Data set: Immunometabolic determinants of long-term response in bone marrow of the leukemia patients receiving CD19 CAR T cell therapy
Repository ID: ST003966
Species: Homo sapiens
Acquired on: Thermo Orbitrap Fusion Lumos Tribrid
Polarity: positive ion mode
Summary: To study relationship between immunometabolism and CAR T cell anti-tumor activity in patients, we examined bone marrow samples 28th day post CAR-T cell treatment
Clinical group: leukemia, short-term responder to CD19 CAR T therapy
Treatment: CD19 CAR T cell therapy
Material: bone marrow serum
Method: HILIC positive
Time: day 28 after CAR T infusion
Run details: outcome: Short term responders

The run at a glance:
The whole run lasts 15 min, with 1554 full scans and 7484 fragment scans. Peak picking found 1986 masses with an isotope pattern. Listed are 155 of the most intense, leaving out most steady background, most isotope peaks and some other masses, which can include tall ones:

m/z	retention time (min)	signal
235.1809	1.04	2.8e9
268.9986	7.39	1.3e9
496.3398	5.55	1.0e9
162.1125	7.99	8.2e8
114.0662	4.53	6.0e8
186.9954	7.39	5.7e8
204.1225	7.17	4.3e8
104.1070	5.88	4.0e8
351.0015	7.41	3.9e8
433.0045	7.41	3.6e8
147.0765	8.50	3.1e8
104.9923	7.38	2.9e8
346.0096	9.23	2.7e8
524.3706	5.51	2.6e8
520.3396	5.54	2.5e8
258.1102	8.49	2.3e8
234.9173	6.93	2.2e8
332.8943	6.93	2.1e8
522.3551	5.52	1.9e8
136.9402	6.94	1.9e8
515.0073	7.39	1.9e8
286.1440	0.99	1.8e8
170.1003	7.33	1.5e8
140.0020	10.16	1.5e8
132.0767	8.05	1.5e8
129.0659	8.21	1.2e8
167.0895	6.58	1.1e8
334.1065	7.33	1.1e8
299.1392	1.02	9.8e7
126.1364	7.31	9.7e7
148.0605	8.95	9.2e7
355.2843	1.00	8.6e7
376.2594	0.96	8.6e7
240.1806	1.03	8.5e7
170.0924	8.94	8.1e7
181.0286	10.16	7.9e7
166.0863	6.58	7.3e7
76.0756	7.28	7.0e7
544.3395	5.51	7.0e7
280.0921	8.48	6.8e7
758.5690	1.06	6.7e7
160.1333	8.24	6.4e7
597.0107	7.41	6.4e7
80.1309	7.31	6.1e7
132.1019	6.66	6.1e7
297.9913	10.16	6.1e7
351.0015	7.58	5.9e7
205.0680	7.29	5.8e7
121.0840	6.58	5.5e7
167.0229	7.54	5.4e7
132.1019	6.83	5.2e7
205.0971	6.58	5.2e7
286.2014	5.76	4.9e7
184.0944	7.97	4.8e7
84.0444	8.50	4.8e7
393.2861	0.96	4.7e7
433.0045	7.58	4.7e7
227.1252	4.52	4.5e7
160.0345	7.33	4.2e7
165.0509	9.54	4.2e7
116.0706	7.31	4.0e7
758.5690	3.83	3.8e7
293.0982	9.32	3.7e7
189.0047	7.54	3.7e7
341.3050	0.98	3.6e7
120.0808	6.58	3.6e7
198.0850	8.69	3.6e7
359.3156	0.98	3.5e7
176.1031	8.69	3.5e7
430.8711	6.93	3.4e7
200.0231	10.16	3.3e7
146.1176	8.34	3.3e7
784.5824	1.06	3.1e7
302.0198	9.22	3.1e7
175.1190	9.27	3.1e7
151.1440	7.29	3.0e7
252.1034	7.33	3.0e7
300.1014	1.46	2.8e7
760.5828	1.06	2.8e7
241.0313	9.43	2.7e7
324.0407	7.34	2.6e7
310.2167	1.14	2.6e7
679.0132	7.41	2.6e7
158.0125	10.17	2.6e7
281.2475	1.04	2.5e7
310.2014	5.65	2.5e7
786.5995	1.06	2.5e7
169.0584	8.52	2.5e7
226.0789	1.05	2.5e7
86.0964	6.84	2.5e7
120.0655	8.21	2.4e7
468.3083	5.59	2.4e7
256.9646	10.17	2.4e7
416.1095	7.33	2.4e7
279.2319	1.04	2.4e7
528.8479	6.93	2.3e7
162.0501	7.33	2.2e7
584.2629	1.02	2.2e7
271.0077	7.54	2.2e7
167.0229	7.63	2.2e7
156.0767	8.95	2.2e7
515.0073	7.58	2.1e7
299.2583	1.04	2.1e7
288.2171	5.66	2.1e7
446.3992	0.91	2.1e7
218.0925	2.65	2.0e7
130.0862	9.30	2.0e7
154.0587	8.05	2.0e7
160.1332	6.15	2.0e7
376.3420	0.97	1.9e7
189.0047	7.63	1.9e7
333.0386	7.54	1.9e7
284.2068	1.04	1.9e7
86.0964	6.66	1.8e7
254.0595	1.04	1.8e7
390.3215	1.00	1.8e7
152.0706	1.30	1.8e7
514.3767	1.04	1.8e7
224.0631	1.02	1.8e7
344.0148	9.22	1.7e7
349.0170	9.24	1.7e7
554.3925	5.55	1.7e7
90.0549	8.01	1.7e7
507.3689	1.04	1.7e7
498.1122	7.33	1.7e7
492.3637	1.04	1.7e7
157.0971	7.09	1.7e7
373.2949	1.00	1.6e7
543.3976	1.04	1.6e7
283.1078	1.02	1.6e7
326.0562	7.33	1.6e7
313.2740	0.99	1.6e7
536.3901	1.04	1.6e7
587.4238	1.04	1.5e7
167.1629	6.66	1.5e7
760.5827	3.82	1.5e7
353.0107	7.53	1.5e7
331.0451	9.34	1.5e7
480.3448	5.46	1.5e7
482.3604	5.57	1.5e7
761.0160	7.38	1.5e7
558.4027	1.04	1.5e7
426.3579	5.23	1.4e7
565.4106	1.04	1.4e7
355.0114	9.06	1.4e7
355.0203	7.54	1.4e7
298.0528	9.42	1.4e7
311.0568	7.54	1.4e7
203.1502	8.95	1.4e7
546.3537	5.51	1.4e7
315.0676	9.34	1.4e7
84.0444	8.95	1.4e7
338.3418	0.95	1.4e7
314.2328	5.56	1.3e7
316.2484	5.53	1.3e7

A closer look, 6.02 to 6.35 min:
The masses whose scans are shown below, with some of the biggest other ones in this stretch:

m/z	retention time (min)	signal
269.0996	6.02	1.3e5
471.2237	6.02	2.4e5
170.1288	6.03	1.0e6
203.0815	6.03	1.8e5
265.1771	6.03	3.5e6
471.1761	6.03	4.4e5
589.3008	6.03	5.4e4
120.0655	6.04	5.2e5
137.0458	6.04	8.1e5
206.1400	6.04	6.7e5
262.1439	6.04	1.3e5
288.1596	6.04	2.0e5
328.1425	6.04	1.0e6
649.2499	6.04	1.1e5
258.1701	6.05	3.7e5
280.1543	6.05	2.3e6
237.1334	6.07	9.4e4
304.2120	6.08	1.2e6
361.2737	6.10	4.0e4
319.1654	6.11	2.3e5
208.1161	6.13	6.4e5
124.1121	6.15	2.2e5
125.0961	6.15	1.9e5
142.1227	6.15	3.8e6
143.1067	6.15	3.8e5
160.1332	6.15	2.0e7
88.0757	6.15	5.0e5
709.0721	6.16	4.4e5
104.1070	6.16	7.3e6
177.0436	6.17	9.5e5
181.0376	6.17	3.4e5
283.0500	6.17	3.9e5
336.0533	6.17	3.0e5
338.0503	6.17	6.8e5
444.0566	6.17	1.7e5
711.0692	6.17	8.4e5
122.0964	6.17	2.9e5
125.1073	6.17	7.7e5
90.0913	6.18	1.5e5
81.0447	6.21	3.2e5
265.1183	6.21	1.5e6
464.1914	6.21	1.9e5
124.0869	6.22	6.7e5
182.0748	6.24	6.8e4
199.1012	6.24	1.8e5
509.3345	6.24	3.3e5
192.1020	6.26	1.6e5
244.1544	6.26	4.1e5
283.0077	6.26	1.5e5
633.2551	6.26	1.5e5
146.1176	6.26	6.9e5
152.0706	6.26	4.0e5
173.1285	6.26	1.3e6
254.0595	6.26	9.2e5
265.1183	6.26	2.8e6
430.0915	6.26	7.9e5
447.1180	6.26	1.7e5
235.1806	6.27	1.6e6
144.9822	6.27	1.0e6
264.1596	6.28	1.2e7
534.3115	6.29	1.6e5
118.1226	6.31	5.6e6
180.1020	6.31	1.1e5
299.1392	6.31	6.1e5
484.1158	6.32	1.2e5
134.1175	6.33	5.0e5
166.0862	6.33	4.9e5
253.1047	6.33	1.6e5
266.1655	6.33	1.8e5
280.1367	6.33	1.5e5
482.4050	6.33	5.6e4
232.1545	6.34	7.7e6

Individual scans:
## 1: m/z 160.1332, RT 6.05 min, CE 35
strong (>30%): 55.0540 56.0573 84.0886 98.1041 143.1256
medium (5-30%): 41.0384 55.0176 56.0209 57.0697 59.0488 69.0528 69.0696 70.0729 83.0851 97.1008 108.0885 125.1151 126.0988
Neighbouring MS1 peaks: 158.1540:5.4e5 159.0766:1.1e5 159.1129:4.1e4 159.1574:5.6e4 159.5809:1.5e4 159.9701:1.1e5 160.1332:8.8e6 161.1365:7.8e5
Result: Composition C8H18NO2+; not identified further. Much of the strong signal is not assigned to this ion.

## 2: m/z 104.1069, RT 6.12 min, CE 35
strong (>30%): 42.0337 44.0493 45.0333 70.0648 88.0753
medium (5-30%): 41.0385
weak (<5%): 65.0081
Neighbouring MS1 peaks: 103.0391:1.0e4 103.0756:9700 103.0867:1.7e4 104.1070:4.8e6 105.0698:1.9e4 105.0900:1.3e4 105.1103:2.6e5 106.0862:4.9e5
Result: Composition C5H14NO+; not identified further. Class: Organonitrogen compounds.
Possible structures for C5H14NO [M]+ (probability): 0.44 Choline, C[N+](C)(C)CCO; 0.56 other
Annotated peaks: 88.0753: C4H10NO+ (loss of CH4); 70.0648: C4H8N+; 45.0333: C2H5O+ (loss of C3H9N); 44.0493: C2H6N+ (loss of C3H8O); 42.0337: C2H4N+; 41.0385: C3H5+

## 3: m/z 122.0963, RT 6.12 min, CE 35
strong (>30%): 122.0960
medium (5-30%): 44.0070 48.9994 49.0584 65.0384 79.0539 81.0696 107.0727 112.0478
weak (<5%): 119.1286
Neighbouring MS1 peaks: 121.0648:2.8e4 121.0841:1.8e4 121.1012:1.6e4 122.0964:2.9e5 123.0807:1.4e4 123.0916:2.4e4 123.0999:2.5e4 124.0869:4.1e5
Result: Composition C8H12N+; not identified further.
Annotated peaks: 122.0960: precursor; 107.0727: C7H9N+•; 81.0696: C6H9+ (loss of C2H3N); 79.0539: C6H7+ (loss of C2H5N); 65.0384: C5H5+ (loss of C3H7N)

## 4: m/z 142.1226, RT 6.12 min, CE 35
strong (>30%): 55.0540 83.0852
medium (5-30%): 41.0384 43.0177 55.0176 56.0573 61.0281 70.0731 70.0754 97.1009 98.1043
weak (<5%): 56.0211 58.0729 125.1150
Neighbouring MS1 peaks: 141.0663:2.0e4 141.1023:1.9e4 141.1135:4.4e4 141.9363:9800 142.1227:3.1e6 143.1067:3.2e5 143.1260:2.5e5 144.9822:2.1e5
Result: Elutes with scan 1, and the two masses fit one molecule, C8H17NO2, as [M+H]+ there and [M+H-H2O]+ here. That would make the ion C8H16NO+.
Annotated peaks: 97.1009: C7H13+ (loss of CH3NO); 83.0852: C6H11+ (loss of C2H5NO); 55.0540: C4H7+ (loss of C4H9NO); 55.0176: C3H3O+ (loss of C5H13N); 43.0177: C2H3O+ (loss of C6H13N); 41.0384: C3H5+

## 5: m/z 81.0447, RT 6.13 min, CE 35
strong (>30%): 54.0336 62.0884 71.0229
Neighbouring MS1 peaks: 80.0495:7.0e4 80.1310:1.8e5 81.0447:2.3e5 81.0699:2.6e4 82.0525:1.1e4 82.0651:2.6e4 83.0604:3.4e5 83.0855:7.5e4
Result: Ion formula probably C4H5N2+.

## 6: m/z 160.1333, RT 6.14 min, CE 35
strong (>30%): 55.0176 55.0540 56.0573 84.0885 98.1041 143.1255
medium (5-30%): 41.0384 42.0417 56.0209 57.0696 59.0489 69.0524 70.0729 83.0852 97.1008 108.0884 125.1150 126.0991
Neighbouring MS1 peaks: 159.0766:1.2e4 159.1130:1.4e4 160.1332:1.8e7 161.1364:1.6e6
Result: Composition C8H18NO2+; not identified further. Much of the strong signal is not assigned to this ion.

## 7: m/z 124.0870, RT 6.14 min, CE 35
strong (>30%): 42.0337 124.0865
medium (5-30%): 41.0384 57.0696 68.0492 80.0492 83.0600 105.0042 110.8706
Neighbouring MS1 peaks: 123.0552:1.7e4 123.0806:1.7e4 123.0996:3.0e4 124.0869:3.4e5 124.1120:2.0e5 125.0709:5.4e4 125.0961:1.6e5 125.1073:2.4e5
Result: Composition C6H10N3+; not identified further.
Annotated peaks: 124.0865: precursor; 83.0600: C4H7N2+ (loss of C2H3N); 80.0492: C5H6N+ (loss of CH4N2); 68.0492: C4H6N+ (loss of C2H4N2); 57.0696: C4H9+ (loss of C2HN3); 42.0337: C2H4N+ (loss of C4H6N2); 41.0384: C3H5+ (loss of C3H5N3)

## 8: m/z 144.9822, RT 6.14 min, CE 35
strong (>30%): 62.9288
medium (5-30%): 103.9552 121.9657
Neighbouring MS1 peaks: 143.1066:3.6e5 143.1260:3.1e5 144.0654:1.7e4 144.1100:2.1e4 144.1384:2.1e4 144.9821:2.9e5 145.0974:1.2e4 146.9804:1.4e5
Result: Likely inorganic or metal-containing ion.

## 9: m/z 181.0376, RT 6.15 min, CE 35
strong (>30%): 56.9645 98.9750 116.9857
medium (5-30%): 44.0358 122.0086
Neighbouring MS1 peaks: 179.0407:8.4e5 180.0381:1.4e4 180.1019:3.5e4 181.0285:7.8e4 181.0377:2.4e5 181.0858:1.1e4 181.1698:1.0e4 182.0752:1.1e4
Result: Likely inorganic or metal-containing ion.

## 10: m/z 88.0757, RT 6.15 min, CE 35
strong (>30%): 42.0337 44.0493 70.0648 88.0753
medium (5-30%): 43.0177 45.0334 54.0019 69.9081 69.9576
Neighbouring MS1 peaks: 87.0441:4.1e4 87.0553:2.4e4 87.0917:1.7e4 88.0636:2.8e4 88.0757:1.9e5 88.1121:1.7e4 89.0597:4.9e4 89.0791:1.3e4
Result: Composition C4H10NO+; not identified further.
Annotated peaks: 88.0753: precursor; 70.0648: C4H8N+ (loss of H2O); 45.0334: C2H5O+ (loss of C2H5N); 44.0493: C2H6N+ (loss of C2H4O); 43.0177: C2H3O+ (loss of C2H7N); 42.0337: C2H4N+ (loss of C2H6O)

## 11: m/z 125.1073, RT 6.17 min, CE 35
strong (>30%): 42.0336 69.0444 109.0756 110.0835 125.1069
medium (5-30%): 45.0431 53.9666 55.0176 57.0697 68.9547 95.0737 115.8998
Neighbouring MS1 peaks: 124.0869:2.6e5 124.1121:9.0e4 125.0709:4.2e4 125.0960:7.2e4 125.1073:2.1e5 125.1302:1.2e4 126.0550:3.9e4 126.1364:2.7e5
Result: Composition C7H13N2+; not identified further.
Annotated peaks: 125.1069: precursor; 109.0756: C6H9N2+ (loss of CH4); 69.0444: C3H5N2+ (loss of C4H8); 57.0697: C4H9+ (loss of C3H4N2); 42.0336: C2H4N+ (loss of C5H9N)

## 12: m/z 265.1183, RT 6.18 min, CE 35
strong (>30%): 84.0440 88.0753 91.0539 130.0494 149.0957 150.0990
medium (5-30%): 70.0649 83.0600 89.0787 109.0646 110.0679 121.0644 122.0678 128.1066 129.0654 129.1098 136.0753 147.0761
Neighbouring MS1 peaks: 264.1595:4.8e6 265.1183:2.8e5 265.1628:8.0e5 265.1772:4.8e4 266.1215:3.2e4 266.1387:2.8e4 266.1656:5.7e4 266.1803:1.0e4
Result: Likely Phenylacetylglutamine, NC(=O)CCC(NC(=O)Cc1ccccc1)C(=O)O (C13H16N2O4, [M+H]+). Class: Carboxylic acids and derivatives. The spectrum may be mixed.
Possible structures for C13H16N2O4 [M+H]+ (probability): 0.84 Phenylacetylglutamine, NC(=O)CCC(NC(=O)Cc1ccccc1)C(=O)O; 0.16 other
Annotated peaks: 149.0957: C10H13O+; 147.0761: C5H11N2O3+ (*NC(CCC(N)=O)C(=O)O); 136.0753: C8H10NO+ (*NC(=O)Cc1ccccc1); 130.0494: C5H8NO3+ (*C(CCC(N)=O)C(=O)O); 129.0654: C5H9N2O2+; 128.1066: C7H14NO+; 121.0644: C8H9O+ (*C(=O)Cc1ccccc1); 109.0646: C7H9O+; 91.0539: C7H7+ benzyl/tropylium; 88.0753: C4H10NO+; 84.0440: C4H6NO+; 83.0600: C4H7N2+; 70.0649: C4H8N+

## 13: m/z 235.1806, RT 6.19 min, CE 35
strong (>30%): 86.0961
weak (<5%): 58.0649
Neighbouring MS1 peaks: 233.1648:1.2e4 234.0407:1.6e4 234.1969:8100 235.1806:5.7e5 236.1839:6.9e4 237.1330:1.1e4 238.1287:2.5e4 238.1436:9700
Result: Ion C14H23N2O+, likely [M+H]+ of C14H22N2O; structure open.
Annotated peaks: 86.0961: C5H12N+; 58.0649: C3H8N+

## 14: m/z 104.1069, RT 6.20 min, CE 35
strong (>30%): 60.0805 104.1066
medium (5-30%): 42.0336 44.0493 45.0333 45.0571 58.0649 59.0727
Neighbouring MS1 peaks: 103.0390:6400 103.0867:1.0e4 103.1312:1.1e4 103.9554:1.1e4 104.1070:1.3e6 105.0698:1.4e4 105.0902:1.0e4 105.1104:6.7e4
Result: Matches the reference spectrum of Choline. Formula C5H14NO, ion [M]+, structure C[N+](C)(C)CCO.
Annotated peaks: 104.1066: precursor; 60.0805: C3H10N+ protonated trimethylamine; 58.0649: C3H8N+ dimethyliminium; 45.0333: C2H5O+ (loss of C3H9N); 44.0493: C2H6N+ (loss of C3H8O); 42.0336: C2H4N+

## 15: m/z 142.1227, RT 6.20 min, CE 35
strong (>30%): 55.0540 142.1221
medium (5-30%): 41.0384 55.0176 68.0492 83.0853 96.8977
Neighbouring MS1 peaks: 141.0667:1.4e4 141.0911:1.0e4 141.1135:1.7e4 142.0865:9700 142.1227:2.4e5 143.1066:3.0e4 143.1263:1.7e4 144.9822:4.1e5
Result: Comes out with scan 1, and the two masses fit one molecule, C8H17NO2, as [M+H]+ there and [M+H-H2O]+ here. So this ion is probably C8H16NO+.
Annotated peaks: 142.1221: precursor; 83.0853: C6H11+ (loss of C2H5NO); 68.0492: C4H6N+ (loss of C4H10O); 55.0540: C4H7+ (loss of C4H9NO); 55.0176: C3H3O+ (loss of C5H13N); 41.0384: C3H5+

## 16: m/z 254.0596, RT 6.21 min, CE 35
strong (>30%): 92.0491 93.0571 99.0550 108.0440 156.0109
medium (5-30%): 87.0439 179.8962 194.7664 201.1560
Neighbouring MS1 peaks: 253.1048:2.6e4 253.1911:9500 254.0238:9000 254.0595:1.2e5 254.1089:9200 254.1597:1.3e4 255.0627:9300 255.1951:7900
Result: Composition C10H12N3O3S+; not identified further.
Annotated peaks: 156.0109: C6H6NO2S+ (loss of C4H6N2O); 108.0440: C6H6NO+; 99.0550: C4H7N2O+; 93.0571: C6H7N+•; 92.0491: C6H6N+; 87.0439: C4H7O2+

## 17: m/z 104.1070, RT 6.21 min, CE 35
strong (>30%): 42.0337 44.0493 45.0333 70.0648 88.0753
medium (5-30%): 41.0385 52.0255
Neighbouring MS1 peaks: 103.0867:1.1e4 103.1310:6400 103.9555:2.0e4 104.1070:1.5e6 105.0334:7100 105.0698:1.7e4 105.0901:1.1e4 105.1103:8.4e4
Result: Composition C5H14NO+; not identified further. Class: Organonitrogen compounds.
Annotated peaks: 88.0753: C4H10NO+ (loss of CH4); 70.0648: C4H8N+; 45.0333: C2H5O+ (loss of C3H9N); 44.0493: C2H6N+ (loss of C3H8O); 42.0337: C2H4N+; 41.0385: C3H5+

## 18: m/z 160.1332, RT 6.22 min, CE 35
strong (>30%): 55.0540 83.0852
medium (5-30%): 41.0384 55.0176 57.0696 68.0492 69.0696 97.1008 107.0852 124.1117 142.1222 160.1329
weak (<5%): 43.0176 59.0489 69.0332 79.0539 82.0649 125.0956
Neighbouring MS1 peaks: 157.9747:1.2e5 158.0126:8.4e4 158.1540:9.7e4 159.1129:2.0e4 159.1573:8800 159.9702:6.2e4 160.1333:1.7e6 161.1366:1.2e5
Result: Neutral formula C8H17NO2 ([M+H]+); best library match Pregabalin, SMILES CC(C)CC(CN)CC(=O)O.
Annotated peaks: 160.1329: precursor; 142.1222: C8H16NO+ (loss of H2O); 125.0956: C8H13O+ (loss of H2O + NH3); 124.1117: C8H14N+ (loss of 2 H2O); 107.0852: C8H11+ (loss of 2 H2O + NH3); 97.1008: C7H13+ (loss of CH5NO2); 83.0852: C6H11+ (loss of C2H7NO2); 82.0649: C5H8N+; 79.0539: C6H7+; 69.0696: C5H9+ (loss of C3H9NO2); 69.0332: C4H5O+; 68.0492: C4H6N+; 59.0489: C3H7O+; 57.0696: C4H9+ (*CC(C)C); 55.0540: C4H7+; 55.0176: C3H3O+

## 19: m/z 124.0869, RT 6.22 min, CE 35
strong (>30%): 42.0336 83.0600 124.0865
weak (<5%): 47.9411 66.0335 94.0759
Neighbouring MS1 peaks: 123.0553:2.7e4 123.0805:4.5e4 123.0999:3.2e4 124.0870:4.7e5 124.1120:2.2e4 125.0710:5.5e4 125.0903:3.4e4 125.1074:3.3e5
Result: Composition C6H10N3+; not identified further.
Annotated peaks: 124.0865: precursor; 83.0600: C4H7N2+ (loss of C2H3N); 66.0335: C4H4N+ (loss of C2H6N2); 42.0336: C2H4N+ (loss of C4H6N2)

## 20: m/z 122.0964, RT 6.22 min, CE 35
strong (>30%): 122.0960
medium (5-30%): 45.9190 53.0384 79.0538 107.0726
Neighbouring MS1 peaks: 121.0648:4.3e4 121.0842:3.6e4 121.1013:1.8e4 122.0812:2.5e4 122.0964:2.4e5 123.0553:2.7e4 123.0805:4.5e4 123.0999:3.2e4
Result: Ion C8H12N+, likely [M+H]+ of C8H11N; structure open.
Annotated peaks: 122.0960: precursor; 107.0726: C7H9N+•; 79.0538: C6H7+ (loss of C2H5N); 53.0384: C4H5+ (loss of C4H7N)

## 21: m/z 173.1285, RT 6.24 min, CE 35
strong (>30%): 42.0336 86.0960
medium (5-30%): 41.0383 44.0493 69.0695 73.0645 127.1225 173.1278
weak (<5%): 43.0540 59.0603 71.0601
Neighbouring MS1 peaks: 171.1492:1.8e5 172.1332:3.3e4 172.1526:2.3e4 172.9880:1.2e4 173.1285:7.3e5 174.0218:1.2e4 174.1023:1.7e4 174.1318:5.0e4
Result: Ion C8H17N2O2+, likely [M+H]+ of C8H16N2O2; structure open.
Possible structures for C8H16N2O2 [M+H]+ (probability): 0.15 CC(N)=NC(CC(C)C)C(=O)O (in silico); 0.85 other
Annotated peaks: 173.1278: precursor; 127.1225: C7H15N2+ (loss of CH2O2); 86.0960: C5H12N+ (loss of C3H5NO2); 73.0645: C4H9O+; 71.0601: C3H7N2+; 69.0695: C5H9+; 44.0493: C2H6N+; 42.0336: C2H4N+; 41.0383: C3H5+

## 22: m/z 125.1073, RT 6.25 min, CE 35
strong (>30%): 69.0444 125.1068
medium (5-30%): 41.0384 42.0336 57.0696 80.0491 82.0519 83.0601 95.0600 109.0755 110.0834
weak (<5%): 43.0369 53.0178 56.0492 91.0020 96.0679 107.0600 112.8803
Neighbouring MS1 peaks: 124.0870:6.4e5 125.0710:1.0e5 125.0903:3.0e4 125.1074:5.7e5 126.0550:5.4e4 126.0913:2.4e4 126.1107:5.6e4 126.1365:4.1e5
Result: Composition C7H13N2+; not identified further.
Annotated peaks: 125.1068: precursor; 109.0755: C6H9N2+ (loss of CH4); 95.0600: C5H7N2+ (loss of C2H6); 83.0601: C4H7N2+ (loss of C3H6); 80.0491: C5H6N+ (loss of C2H7N); 69.0444: C3H5N2+ (loss of C4H8); 57.0696: C4H9+ (loss of C3H4N2); 56.0492: C3H6N+ (loss of C4H7N); 42.0336: C2H4N+ (loss of C5H9N); 41.0384: C3H5+ (loss of C4H8N2)

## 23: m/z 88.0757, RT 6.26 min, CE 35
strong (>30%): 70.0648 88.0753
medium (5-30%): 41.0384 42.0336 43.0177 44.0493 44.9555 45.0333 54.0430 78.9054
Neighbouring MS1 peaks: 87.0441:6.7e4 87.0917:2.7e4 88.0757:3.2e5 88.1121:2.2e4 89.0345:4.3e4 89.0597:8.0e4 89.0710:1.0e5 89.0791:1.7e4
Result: Composition C4H10NO+; not identified further.
Annotated peaks: 88.0753: precursor; 70.0648: C4H8N+ (loss of H2O); 45.0333: C2H5O+ (loss of C2H5N); 44.0493: C2H6N+ (loss of C2H4O); 43.0177: C2H3O+ (loss of C2H7N); 42.0336: C2H4N+ (loss of C2H6O); 41.0384: C3H5+ (loss of CH5NO)

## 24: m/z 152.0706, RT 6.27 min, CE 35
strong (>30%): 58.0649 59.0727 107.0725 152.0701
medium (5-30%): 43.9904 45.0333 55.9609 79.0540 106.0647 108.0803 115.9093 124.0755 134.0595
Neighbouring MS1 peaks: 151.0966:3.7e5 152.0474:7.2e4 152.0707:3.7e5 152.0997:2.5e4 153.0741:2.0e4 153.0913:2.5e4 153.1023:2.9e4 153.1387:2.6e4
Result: Ion C8H10NO2+, likely [M+H]+ of C8H9NO2; structure open. Class: Pyridines and derivatives.
Annotated peaks: 152.0701: precursor; 134.0595: C8H8NO+ (loss of H2O); 124.0755: C7H10NO+ (loss of CO); 108.0803: C7H10N+ (loss of CO2); 107.0725: C7H9N+•; 106.0647: C7H8N+ (loss of CH2O2); 79.0540: C6H7+ (loss of C2H3NO2); 45.0333: C2H5O+

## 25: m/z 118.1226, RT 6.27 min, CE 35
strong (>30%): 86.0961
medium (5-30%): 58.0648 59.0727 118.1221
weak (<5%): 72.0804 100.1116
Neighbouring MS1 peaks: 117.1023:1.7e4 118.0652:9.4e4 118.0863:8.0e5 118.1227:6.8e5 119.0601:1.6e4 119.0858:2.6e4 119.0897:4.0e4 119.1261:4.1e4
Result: Composition C6H16NO+; not identified further.
Possible structures for C6H15NO [M+H]+ (probability): 0.11 N,N-diethylethanamine oxide, CC[N+]([O-])(CC)CC; 0.89 other
Annotated peaks: 118.1221: precursor; 86.0961: C5H12N+ (loss of CH4O); 58.0648: C3H8N+ (loss of C3H8O)

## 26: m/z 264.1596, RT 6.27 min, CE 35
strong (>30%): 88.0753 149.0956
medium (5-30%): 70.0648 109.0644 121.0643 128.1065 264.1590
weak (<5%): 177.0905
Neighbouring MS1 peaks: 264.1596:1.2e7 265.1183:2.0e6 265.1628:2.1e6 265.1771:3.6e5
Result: Composition C15H22NO3+; not identified further. Class: Organooxygen compounds.
Annotated peaks: 264.1590: precursor; 177.0905: C11H13O2+ (loss of C4H9NO); 149.0956: C10H13O+; 128.1065: C7H14NO+; 121.0643: C8H9O+; 109.0644: C7H9O+; 88.0753: C4H10NO+; 70.0648: C4H8N+

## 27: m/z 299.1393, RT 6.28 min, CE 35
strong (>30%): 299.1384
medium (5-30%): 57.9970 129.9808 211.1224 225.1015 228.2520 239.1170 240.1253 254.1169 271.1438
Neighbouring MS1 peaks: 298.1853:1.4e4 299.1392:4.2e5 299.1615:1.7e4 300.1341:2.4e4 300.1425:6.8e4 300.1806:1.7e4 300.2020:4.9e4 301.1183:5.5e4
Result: Ion formula probably C17H19N2O3+.
Annotated peaks: 299.1384: precursor; 271.1438: C16H19N2O2+ (loss of CO); 254.1169: C16H16NO2+ (loss of CH3NO); 240.1253: C15H16N2O+•; 239.1170: C15H15N2O+ (loss of C2H4O2); 225.1015: C14H13N2O+ (loss of C3H6O2); 211.1224: C14H15N2+ (loss of C3H4O3)

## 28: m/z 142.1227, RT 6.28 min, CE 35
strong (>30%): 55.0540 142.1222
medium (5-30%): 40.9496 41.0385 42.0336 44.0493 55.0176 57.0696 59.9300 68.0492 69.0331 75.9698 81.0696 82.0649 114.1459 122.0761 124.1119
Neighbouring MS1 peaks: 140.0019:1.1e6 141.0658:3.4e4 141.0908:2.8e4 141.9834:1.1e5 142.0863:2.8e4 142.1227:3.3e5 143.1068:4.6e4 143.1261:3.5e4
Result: Appears at about the same time as scan 18, and together they fit one molecule, C8H17NO2, as [M+H]+ there and [M+H-H2O]+ here. The ion is then C8H16NO+.
Annotated peaks: 142.1222: precursor; 124.1119: C8H14N+ (loss of H2O); 82.0649: C5H8N+ (loss of C3H8O); 81.0696: C6H9+ (loss of C2H7NO); 69.0331: C4H5O+ (loss of C4H11N); 68.0492: C4H6N+ (loss of C4H10O); 57.0696: C4H9+ (loss of C4H7NO); 55.0540: C4H7+ (loss of C4H9NO); 55.0176: C3H3O+ (loss of C5H13N); 44.0493: C2H6N+ (loss of C6H10O); 42.0336: C2H4N+; 41.0385: C3H5+

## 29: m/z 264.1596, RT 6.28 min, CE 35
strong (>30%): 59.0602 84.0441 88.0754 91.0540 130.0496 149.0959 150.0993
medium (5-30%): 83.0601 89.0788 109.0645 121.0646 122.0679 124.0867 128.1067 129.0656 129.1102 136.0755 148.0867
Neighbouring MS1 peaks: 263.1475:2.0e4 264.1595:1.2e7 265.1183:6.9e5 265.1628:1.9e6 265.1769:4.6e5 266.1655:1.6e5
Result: Composition C15H22NO3+; not identified further.
Annotated peaks: 149.0959: C10H13O+; 136.0755: C8H10NO+; 130.0496: C5H8NO3+; 128.1067: C7H14NO+; 121.0646: C8H9O+; 109.0645: C7H9O+; 91.0540: C7H7+; 88.0754: C4H10NO+; 84.0441: C4H6NO+

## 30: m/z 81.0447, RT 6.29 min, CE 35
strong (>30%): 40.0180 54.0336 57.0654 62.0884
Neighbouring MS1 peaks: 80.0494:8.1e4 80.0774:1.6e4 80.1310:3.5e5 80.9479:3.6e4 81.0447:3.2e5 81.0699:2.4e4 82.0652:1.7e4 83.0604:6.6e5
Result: Composition C4H5N2+; not identified further.
Annotated peaks: 54.0336: C3H4N+ (loss of HCN); 40.0180: C2H2N+ (loss of C2H3N)

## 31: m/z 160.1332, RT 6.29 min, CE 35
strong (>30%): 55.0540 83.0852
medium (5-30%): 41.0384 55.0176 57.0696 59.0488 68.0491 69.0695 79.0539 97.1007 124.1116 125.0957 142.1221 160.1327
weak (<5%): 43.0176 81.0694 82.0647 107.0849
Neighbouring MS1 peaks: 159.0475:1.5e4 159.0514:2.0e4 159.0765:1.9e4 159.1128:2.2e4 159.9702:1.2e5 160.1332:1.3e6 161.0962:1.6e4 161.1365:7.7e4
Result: [M+H]+, C8H17NO2, C(C(C)C)C(CN)CC(=O)O, Pregabalin [level 2].
Annotated peaks: 160.1327: precursor; 142.1221: C8H16NO+ (loss of H2O); 125.0957: C8H13O+ (loss of H2O + NH3); 124.1116: C8H14N+ (loss of 2 H2O); 107.0849: C8H11+ (loss of 2 H2O + NH3); 97.1007: C7H13+ (loss of CH5NO2); 83.0852: C6H11+ (loss of C2H7NO2); 82.0647: C5H8N+; 81.0694: C6H9+; 79.0539: C6H7+; 69.0695: C5H9+ (loss of C3H9NO2); 68.0491: C4H6N+; 59.0488: C3H7O+; 57.0696: C4H9+ (*CC(C)C); 55.0540: C4H7+; 55.0176: C3H3O+

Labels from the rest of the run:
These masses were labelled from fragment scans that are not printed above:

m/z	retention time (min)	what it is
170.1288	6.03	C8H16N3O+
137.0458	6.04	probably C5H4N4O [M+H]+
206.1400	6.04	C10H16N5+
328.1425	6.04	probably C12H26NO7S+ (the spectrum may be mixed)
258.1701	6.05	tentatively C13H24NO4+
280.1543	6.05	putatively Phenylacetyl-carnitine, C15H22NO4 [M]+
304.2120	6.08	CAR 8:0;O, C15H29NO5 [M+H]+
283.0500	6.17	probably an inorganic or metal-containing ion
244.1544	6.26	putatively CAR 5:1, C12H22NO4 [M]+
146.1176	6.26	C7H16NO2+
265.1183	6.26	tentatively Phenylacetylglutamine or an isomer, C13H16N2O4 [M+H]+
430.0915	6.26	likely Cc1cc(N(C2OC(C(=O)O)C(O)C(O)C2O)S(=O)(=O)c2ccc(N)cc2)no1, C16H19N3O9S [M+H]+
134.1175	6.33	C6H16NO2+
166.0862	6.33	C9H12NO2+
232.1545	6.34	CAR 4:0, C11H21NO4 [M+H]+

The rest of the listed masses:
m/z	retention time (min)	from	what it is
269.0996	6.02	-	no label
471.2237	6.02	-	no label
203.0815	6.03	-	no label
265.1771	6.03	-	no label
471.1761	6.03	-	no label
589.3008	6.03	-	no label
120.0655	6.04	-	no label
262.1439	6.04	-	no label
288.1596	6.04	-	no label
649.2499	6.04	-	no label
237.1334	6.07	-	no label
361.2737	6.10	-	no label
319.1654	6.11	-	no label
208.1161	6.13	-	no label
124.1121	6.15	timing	probably [M+H-2H2O]+ of the molecule that gives 160.1332 (putatively Pregabalin)
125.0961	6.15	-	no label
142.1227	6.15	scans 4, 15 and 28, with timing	probably [M+H-H2O]+ of the molecule that gives 160.1332 (putatively Pregabalin)
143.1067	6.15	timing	probably [M+H-NH3]+ of the molecule that gives 160.1332 (putatively Pregabalin)
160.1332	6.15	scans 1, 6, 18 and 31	putatively Pregabalin, C8H17NO2 [M+H]+
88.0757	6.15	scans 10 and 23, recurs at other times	C4H10NO+ (perhaps background, or a peak's tail)
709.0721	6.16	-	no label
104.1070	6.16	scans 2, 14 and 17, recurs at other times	putatively Choline, C5H14NO [M]+ (perhaps background, or a peak's tail)
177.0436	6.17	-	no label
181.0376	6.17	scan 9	probably an inorganic or metal-containing ion
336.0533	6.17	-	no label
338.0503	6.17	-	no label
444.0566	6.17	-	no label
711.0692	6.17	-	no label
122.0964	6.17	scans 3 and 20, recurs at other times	probably C8H11N [M+H]+ (perhaps background, or a peak's tail)
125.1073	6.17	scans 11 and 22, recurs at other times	C7H13N2+ (perhaps background, or a peak's tail)
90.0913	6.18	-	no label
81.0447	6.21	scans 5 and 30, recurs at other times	tentatively C4H5N2+ (perhaps background, or a peak's tail)
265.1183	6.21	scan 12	likely Phenylacetylglutamine, C13H16N2O4 [M+H]+ (the spectrum may be mixed)
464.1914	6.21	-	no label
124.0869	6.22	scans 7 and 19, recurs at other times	C6H10N3+ (perhaps background, or a peak's tail)
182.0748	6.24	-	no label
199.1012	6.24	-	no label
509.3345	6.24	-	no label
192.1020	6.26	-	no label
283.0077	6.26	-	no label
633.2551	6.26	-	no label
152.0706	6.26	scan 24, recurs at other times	probably C8H9NO2 [M+H]+ (perhaps background, or a peak's tail)
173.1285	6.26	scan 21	probably C8H16N2O2 [M+H]+
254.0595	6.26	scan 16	C10H12N3O3S+
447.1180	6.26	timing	probably [M+NH4]+ of the molecule that gives 430.0915 (C16H19N3O9S)
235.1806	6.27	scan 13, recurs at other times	probably C14H22N2O [M+H]+ (perhaps background, or a peak's tail)
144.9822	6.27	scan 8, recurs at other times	probably an inorganic or metal-containing ion (perhaps background, or a peak's tail)
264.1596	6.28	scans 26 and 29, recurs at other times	C15H22NO3+ (perhaps background, or a peak's tail)
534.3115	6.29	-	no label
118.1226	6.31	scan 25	C6H16NO+
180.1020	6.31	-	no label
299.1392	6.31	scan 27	tentatively C17H19N2O3+
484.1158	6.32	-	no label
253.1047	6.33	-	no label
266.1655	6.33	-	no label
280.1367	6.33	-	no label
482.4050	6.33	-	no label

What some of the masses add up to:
- At 6.15 min, 4 masses probably come from one molecule, putatively Pregabalin (C8H17NO2): 160.1332 [M+H]+, 142.1227 [M+H-H2O]+, 124.1121 [M+H-2H2O]+ and 143.1067 [M+H-NH3]+.
- At 6.26 min, 2 masses probably come from one molecule, likely Cc1cc(N(C2OC(C(=O)O)C(O)C(O)C2O)S(=O)(=O)c2ccc(N)cc2)no1 (C16H19N3O9S): 430.0915 [M+H]+ and 447.1180 [M+NH4]+.